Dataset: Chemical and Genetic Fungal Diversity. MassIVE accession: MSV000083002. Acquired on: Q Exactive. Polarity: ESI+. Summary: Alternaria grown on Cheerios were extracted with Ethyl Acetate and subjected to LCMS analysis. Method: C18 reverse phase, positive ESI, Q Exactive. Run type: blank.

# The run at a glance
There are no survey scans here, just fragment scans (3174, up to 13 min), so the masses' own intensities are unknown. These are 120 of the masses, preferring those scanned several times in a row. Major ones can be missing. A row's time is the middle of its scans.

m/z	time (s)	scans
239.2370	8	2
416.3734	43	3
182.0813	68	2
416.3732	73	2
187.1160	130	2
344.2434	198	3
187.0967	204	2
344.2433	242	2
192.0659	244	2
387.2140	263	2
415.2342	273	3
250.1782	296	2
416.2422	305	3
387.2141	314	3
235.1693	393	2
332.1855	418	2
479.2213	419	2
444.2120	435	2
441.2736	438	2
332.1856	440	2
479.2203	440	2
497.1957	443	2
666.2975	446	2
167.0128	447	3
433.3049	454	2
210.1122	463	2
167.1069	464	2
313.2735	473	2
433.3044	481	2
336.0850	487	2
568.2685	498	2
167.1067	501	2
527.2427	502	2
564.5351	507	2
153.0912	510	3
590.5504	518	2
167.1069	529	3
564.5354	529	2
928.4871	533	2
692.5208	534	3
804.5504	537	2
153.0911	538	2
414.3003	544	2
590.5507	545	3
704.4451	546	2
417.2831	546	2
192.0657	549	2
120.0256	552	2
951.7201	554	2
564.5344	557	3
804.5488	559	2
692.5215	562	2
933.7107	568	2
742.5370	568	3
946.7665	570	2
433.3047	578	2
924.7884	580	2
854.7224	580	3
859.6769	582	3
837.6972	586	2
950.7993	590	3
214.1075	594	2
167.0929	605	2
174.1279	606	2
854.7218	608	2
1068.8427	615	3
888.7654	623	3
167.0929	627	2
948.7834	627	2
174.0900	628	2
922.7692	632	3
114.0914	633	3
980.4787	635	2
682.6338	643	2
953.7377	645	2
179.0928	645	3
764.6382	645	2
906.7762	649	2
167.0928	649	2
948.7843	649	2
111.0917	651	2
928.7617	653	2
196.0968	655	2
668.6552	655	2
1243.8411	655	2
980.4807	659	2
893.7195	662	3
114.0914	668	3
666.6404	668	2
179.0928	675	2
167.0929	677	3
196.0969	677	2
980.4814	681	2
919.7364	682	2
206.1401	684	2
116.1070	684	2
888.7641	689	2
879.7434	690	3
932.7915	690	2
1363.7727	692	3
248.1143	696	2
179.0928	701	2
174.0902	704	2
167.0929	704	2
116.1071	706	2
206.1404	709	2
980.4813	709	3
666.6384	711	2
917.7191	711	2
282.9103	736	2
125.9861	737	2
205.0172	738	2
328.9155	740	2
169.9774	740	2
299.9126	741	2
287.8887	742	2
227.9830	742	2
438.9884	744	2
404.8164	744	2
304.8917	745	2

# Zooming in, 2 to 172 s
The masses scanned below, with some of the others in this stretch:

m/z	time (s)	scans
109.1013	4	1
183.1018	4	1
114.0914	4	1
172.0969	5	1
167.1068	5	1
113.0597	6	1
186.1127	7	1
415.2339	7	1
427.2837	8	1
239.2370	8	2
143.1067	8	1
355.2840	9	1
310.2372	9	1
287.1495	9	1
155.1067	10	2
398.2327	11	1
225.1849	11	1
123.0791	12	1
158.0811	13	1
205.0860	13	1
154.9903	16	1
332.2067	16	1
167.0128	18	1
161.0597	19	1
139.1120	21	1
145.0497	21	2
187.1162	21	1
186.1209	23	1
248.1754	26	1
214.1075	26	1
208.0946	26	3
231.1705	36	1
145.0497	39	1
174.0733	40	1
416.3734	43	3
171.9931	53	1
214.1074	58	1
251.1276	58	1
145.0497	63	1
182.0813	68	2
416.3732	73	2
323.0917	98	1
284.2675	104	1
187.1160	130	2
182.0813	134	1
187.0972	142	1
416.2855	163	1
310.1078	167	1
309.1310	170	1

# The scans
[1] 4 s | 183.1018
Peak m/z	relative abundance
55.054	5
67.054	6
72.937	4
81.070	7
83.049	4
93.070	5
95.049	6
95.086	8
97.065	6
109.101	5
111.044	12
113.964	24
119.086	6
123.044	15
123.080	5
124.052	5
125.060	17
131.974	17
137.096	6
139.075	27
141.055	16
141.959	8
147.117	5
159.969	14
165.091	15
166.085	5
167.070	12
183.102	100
Ion C10H15O3+, likely [M+H]+ of C10H14O3; structure open. Estimated probability 0.79.
Ranked candidates for C10H14O3 [M+H]+: Ramulosin, CC1CC2CCCC(O)=C2C(=O)O1 0.10 | something else 0.90
Peak assignments: 55.054: C4H7+ | 67.054: C5H7+ | 81.070: C6H9+ | 83.049: C5H7O+ | 93.070: C7H9+ (C3H6O3 lost) | 95.049: C6H7O+ (C4H8O2 lost) | 95.086: C7H11+ (C3H4O3 lost) | 97.065: C6H9O+ (C4H6O2 lost) | 109.101: C8H13+ (C2H2O3 lost) | 111.044: C6H7O2+ (C4H8O lost) | 119.086: C9H11+ (CH2O2 + H2O lost) | 123.044: C7H7O2+ (C3H8O lost) | 123.080: C8H11O+ (C2H4O2 lost) | 124.052: C7H8O2+• | 125.060: C7H9O2+ (C3H6O lost) | 137.096: C9H13O+ (CH2O2 lost) | 139.075: C8H11O2+ (C2H4O lost) | 141.055: C7H9O3+ (C3H6 lost) | 165.091: C10H13O2+ (H2O lost) | 167.070: C9H11O3+ (CH4 lost) | 183.102: C10H15O3+ precursor

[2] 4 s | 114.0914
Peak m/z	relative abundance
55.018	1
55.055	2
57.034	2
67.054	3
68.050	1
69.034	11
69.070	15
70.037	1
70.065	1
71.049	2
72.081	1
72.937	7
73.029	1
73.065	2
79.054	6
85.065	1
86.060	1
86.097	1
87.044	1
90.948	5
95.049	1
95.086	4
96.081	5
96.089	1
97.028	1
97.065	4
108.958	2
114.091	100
Ion C6H12NO+, likely [M+H]+ of C6H11NO; structure open. Estimated probability 0.73.
Ranked candidates: Caprolactam, OC1=NCCCCC1 as [M+H]+ 0.23 | 1-imino-4-methylpentan-2-one, CC(C)CC(=O)C=N as [M+H]+ 0.04 | Aminocaproic acid, NCCCCCC(=O)O as [M+H-H2O]+ 0.03 | something else 0.70
Peak assignments: 55.018: C3H3O+ (C3H9N lost) | 55.055: C4H7+ (C2H5NO lost) | 57.034: C3H5O+ (C3H7N lost) | 67.054: C5H7+ (CH5NO lost) | 68.050: C4H6N+ (C2H6O lost) | 69.034: C4H5O+ (C2H7N lost) | 69.070: C5H9+ (CH3NO lost) | 70.065: C4H8N+ (C2H4O lost) | 71.049: C4H7O+ (C2H5N lost) | 72.081: C4H10N+ (C2H2O lost) | 73.065: C4H9O+ (C2H3N lost) | 79.054: C6H7+ (H2O + NH3 lost) | 85.065: C5H9O+ (CH3N lost) | 86.060: C4H8NO+ (C2H4 lost) | 86.097: C5H12N+ (CO lost) | 96.081: C6H10N+ (H2O lost) | 97.065: C6H9O+ (NH3 lost) | 114.091: C6H12NO+ precursor

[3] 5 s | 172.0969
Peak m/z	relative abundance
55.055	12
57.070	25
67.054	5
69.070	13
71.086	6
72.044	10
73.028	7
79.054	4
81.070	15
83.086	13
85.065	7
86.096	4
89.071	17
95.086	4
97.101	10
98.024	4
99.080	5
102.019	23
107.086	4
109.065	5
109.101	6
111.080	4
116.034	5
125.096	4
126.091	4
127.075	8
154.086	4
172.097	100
Ion C8H14NO3+, likely [M+H]+ of C8H13NO3; structure open. Estimated probability 0.83.
Peak assignments: 55.055: C4H7+ | 57.070: C4H9+ | 67.054: C5H7+ | 69.070: C5H9+ | 71.086: C5H11+ | 72.044: C3H6NO+ | 73.028: C3H5O2+ (C5H9NO lost) | 79.054: C6H7+ (C2H7NO3 lost) | 81.070: C6H9+ (C2H5NO3 lost) | 83.086: C6H11+ (C2H3NO3 lost) | 85.065: C5H9O+ (C3H5NO2 lost) | 86.096: C5H12N+ (C3H2O3 lost) | 95.086: C7H11+ (CH3NO3 lost) | 97.101: C7H13+ (CHNO3 lost) | 98.024: C4H4NO2+ (C4H10O lost) | 99.080: C6H11O+ (C2H3NO2 lost) | 102.019: C3H4NO3+ (C5H10 lost) | 109.065: C7H9O+ (CH5NO2 lost) | 111.080: C7H11O+ (CH3NO2 lost) | 116.034: C4H6NO3+ (C4H8 lost) | 126.091: C7H12NO+ (CH2O2 lost) | 127.075: C7H11O2+ (CH3NO lost) | 154.086: C8H12NO2+ (H2O lost) | 172.097: C8H14NO3+ precursor

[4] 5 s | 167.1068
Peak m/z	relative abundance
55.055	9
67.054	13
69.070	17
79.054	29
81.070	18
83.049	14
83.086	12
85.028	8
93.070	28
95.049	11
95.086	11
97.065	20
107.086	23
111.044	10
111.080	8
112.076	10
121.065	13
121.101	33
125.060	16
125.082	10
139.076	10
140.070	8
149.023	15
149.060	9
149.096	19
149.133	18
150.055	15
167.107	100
Losses from the precursor: H2O to 149.096, C3H6 to 125.060, CH2O2 to 121.101, C2H4O2 to 107.086. Fragments with one fitting formula: 149.096 C10H13O+, 125.060 C7H9O2+, 121.101 C9H13+, 121.065 C8H9O+, 112.076 C6H10NO+, 111.080 C7H11O+, 111.044 C6H7O2+, 107.086 C8H11+, 97.065 C6H9O+, 95.086 C7H11+, 95.049 C6H7O+, 93.070 C7H9+, 85.028 C4H5O2+, 83.086 C6H11+, 83.049 C5H7O+, 81.070 C6H9+, 79.054 C6H7+, 69.070 C5H9+, 67.054 C5H7+, 55.055 C4H7+.

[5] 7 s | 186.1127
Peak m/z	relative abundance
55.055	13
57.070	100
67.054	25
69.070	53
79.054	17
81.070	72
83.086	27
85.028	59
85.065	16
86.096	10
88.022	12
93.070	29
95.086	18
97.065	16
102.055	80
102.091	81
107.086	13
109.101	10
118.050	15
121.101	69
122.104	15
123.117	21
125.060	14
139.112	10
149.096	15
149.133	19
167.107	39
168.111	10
Best ion formula, uncertain: C9H16NO3+. Estimated probability 0.59.
Peak assignments: 55.055: C4H7+ | 57.070: C4H9+ | 67.054: C5H7+ | 69.070: C5H9+ | 79.054: C6H7+ | 81.070: C6H9+ | 83.086: C6H11+ | 85.028: C4H5O2+ | 85.065: C5H9O+ | 86.096: C5H12N+ | 93.070: C7H9+ (C2H7NO3 lost) | 95.086: C7H11+ (C2H5NO3 lost) | 97.065: C6H9O+ (C3H7NO2 lost) | 102.055: C4H8NO2+ (C5H8O lost) | 102.091: C5H12NO+ (C4H4O2 lost) | 107.086: C8H11+ (CH5NO3 lost) | 109.101: C8H13+ (CH3NO3 lost) | 118.050: C4H8NO3+ (C5H8 lost) | 125.060: C7H9O2+ (C2H7NO lost)

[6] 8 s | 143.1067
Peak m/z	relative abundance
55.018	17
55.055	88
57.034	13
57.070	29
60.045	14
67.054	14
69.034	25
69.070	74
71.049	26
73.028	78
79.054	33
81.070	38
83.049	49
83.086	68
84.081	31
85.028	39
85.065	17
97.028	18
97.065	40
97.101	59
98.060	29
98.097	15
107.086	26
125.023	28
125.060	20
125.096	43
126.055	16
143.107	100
Losses from the precursor: H2O to 125.096, CH2O2 to 97.101, C2H6O to 97.065, C2H4O2 to 83.086. Fragments with one fitting formula: 125.096 C8H13O+, 98.097 C6H12N+, 98.060 C5H8NO+, 97.101 C7H13+, 97.065 C6H9O+, 85.065 C5H9O+, 85.028 C4H5O2+, 84.081 C5H10N+, 83.086 C6H11+, 83.049 C5H7O+, 81.070 C6H9+, 73.028 C3H5O2+, 71.049 C4H7O+, 69.070 C5H9+, 69.034 C4H5O+, 67.054 C5H7+, 57.070 C4H9+, 57.034 C3H5O+, 55.055 C4H7+, 55.018 C3H3O+. Commonly read as 84.081 (lysine or pipecolate immonium), though other structures fit.

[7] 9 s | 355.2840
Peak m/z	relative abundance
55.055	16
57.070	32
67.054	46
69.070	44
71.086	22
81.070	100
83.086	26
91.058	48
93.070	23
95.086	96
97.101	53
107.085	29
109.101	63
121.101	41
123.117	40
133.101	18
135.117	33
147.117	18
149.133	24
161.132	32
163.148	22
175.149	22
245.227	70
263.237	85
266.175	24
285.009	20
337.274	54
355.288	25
Ion C21H39O4+, likely [M+H]+ of C21H38O4; structure open. Estimated probability 0.97.
Peak assignments: 55.055: C4H7+ | 57.070: C4H9+ | 67.054: C5H7+ | 69.070: C5H9+ | 71.086: C5H11+ | 81.070: C6H9+ | 83.086: C6H11+ | 93.070: C7H9+ | 95.086: C7H11+ | 97.101: C7H13+ | 107.085: C8H11+ | 109.101: C8H13+ | 121.101: C9H13+ | 123.117: C9H15+ | 133.101: C10H13+ | 135.117: C10H15+ | 147.117: C11H15+ | 149.133: C11H17+ | 161.132: C12H17+ | 163.148: C12H19+ | 175.149: C13H19+ | 245.227: C18H29+ | 263.237: C18H31O+ (C3H8O3 lost) | 337.274: C21H37O3+ (H2O lost) | 355.288: C21H39O4+ precursor

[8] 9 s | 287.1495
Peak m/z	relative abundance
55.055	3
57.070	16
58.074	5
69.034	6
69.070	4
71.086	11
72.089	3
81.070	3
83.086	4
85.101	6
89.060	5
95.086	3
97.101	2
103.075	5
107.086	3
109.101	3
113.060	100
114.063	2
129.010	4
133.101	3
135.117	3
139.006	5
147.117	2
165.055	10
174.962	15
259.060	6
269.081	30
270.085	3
Tentatively C=C(C)C(=O)OCCOCCOCCOC(=O)C(=C)C (C14H22O6, [M+H]+). Estimated probability 0.56.
Ranked candidates for C14H22O6 [M+H]+: C=C(C)C(=O)OCCOCCOCCOC(=O)C(=C)C 0.56 | something else 0.44
Peak assignments: 57.070: C4H9+ | 69.034: C4H5O+ | 69.070: C5H9+ | 71.086: C5H11+ | 83.086: C6H11+ | 85.101: C6H13+ | 89.060: C4H9O2+ | 103.075: C5H11O2+ | 113.060: C6H9O2+

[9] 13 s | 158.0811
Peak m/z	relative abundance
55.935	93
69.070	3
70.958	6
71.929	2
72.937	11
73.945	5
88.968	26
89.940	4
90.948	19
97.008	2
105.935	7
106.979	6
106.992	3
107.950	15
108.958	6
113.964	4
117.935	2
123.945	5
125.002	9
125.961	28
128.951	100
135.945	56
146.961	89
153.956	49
The ion is C7H12NO3+. A better scan would help confirm this. Some main peaks are unassigned, so the spectrum may be mixed.

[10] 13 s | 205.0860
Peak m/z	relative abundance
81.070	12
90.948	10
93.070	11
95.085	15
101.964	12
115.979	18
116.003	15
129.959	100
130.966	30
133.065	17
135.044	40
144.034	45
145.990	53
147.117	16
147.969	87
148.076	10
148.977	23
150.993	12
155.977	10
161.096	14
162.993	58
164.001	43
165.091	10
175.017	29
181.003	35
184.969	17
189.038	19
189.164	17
Best ion formula, uncertain: C12H13O3+. A better scan would help confirm this. Some main peaks are unassigned, so the spectrum may be mixed.

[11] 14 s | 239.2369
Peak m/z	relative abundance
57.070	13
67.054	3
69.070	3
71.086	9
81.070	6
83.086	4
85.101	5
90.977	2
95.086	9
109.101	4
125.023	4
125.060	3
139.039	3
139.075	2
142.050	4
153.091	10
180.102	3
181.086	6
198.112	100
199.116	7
The ion is C16H31O+. Some main peaks are unassigned, so the spectrum may be mixed.

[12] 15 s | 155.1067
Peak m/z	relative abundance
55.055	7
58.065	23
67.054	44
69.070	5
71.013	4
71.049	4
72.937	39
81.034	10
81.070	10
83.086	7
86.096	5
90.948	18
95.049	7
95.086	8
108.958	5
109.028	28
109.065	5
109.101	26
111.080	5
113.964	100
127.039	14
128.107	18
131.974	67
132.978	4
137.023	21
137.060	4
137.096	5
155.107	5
Ion C9H15O2+, likely [M+H]+ of C9H14O2; structure open. Some main peaks are unassigned, so the spectrum may be mixed.

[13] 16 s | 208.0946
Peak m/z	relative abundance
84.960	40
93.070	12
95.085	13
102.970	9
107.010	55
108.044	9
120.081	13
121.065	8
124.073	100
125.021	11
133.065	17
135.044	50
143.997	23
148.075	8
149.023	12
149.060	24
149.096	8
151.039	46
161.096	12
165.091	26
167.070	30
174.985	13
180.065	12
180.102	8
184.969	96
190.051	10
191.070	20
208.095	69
Ion C9H15NNaO3+, likely [M+Na]+ of C9H15NO3; structure open. This ion alone may not settle the call. Estimated probability 0.76.
Peak assignments: 93.070: C7H9+ | 95.085: C7H11+ | 107.010: C4H4NaO2+ | 108.044: C6H6NO+ | 120.081: C8H10N+ | 121.065: C8H9O+ | 124.073: C5H11NNaO+ (C4H4O2 lost) | 125.021: C4H6NaO3+ (C5H9N lost) | 133.065: C9H9O+ | 135.044: C8H7O2+ | 148.075: C9H10NO+ | 149.060: C9H9O2+ | 167.070: C9H11O3+ | 208.095: C9H15NNaO3+ precursor

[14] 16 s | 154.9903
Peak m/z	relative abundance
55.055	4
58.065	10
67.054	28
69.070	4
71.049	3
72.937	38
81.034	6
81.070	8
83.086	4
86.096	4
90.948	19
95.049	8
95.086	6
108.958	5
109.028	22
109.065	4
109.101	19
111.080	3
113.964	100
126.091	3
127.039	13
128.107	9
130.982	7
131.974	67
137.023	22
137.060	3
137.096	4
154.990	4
Reads as iron adduct ion (FeC4H7N2O+). Estimated probability 0.95.

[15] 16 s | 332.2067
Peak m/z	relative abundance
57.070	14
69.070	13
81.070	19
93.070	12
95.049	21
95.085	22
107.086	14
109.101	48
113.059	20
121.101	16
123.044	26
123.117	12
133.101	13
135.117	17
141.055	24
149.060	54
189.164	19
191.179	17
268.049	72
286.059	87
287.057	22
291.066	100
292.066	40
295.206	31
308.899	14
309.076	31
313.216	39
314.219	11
Best ion formula, uncertain: C16H30NO6+. A better scan would help confirm this.

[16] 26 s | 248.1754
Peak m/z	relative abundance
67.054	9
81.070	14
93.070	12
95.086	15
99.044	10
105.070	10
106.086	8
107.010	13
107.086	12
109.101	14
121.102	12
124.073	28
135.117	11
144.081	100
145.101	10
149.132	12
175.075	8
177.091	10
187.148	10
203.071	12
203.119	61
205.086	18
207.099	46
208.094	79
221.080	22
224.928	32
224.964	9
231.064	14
Losses from the precursor: C2H7N to 203.119. Fragments with one fitting formula: 149.132 C11H17+, 145.101 C11H13+, 144.081 C10H10N+, 135.117 C10H15+, 121.102 C9H13+, 109.101 C8H13+, 107.086 C8H11+, 105.070 C8H9+, 95.086 C7H11+, 93.070 C7H9+, 81.070 C6H9+, 67.054 C5H7+.

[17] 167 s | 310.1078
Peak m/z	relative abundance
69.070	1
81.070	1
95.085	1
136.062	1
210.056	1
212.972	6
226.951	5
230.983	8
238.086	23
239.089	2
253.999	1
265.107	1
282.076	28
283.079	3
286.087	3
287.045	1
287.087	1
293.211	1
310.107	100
Ion C18H16NO4+, likely [M+H]+ of C18H15NO4; structure open. A better scan would help confirm this. Estimated probability 0.88.
Ranked candidates for C18H15NO4 [M+H]+: ethyl 4-(1,3-dioxo-4H-isoquinolin-2-yl)benzoate, CCOC(=O)c1ccc(N2C(=O)Cc3ccccc3C2=O)cc1 0.35 | ethyl 2-(4-hydroxyphenyl)-4-oxoquinoline-1-carboxylate, CCOC(=O)n1c(-c2ccc(O)cc2)cc(=O)c2ccccc21 0.04 | something else 0.61
Peak assignments: 210.056: C13H8NO2+ | 238.086: C15H12NO2+ (C3H4O2 lost) | 282.076: C16H12NO4+ (C2H4 lost) | 310.107: C18H16NO4+ precursor

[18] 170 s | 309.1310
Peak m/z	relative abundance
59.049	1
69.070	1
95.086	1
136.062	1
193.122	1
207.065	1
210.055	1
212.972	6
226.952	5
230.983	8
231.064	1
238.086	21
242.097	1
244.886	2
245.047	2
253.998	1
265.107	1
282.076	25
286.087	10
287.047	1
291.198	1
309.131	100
Best ion formula, uncertain: C14H22NaO6+. This ion alone may not settle the call.

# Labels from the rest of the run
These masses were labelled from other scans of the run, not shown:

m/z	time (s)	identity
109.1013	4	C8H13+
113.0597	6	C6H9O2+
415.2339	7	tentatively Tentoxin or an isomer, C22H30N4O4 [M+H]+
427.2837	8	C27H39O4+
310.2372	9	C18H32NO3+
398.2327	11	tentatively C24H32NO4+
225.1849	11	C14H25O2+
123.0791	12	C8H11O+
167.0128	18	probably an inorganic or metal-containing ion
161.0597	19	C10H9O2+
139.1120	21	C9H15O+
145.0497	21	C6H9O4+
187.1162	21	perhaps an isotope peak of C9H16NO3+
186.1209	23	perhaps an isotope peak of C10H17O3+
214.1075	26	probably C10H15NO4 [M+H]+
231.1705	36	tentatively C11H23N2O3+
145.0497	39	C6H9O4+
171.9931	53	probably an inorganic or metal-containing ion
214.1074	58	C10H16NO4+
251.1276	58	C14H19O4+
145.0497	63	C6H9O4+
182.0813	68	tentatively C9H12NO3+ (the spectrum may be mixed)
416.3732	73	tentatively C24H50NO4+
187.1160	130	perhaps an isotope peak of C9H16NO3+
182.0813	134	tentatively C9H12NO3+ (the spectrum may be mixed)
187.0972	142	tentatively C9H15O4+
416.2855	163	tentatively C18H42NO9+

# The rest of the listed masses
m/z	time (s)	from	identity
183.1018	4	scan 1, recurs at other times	probably C10H14O3 [M+H]+ (perhaps background, or a peak's tail)
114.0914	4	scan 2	probably C6H11NO [M+H]+
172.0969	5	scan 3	probably C8H13NO3 [M+H]+
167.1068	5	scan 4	no label
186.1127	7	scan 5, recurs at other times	tentatively C9H16NO3+ (perhaps background, or a peak's tail)
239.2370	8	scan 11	probably C16H31O+ (the spectrum may be mixed)
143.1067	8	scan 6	no label
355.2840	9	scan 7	probably C21H38O4 [M+H]+
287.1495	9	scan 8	tentatively C=C(C)C(=O)OCCOCCOCCOC(=O)C(=C)C, C14H22O6 [M+H]+, usually a lab contaminant
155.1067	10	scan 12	probably C9H14O2 [M+H]+ (the spectrum may be mixed)
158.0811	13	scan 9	probably C7H12NO3+ (the spectrum may be mixed)
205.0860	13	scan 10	tentatively C12H13O3+ (the spectrum may be mixed)
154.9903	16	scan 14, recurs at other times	probably an iron adduct ion (perhaps background, or a peak's tail)
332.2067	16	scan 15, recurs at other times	tentatively C16H30NO6+ (perhaps background, or a peak's tail)
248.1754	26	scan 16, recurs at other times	no label (perhaps background, or a peak's tail)
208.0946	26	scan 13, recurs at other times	probably C9H15NO3 [M+Na]+ (perhaps background, or a peak's tail)
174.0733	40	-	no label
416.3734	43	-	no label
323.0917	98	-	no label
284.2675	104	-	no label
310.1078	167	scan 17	probably C18H15NO4 [M+H]+
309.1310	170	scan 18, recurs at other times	tentatively C14H22NaO6+ (perhaps background, or a peak's tail)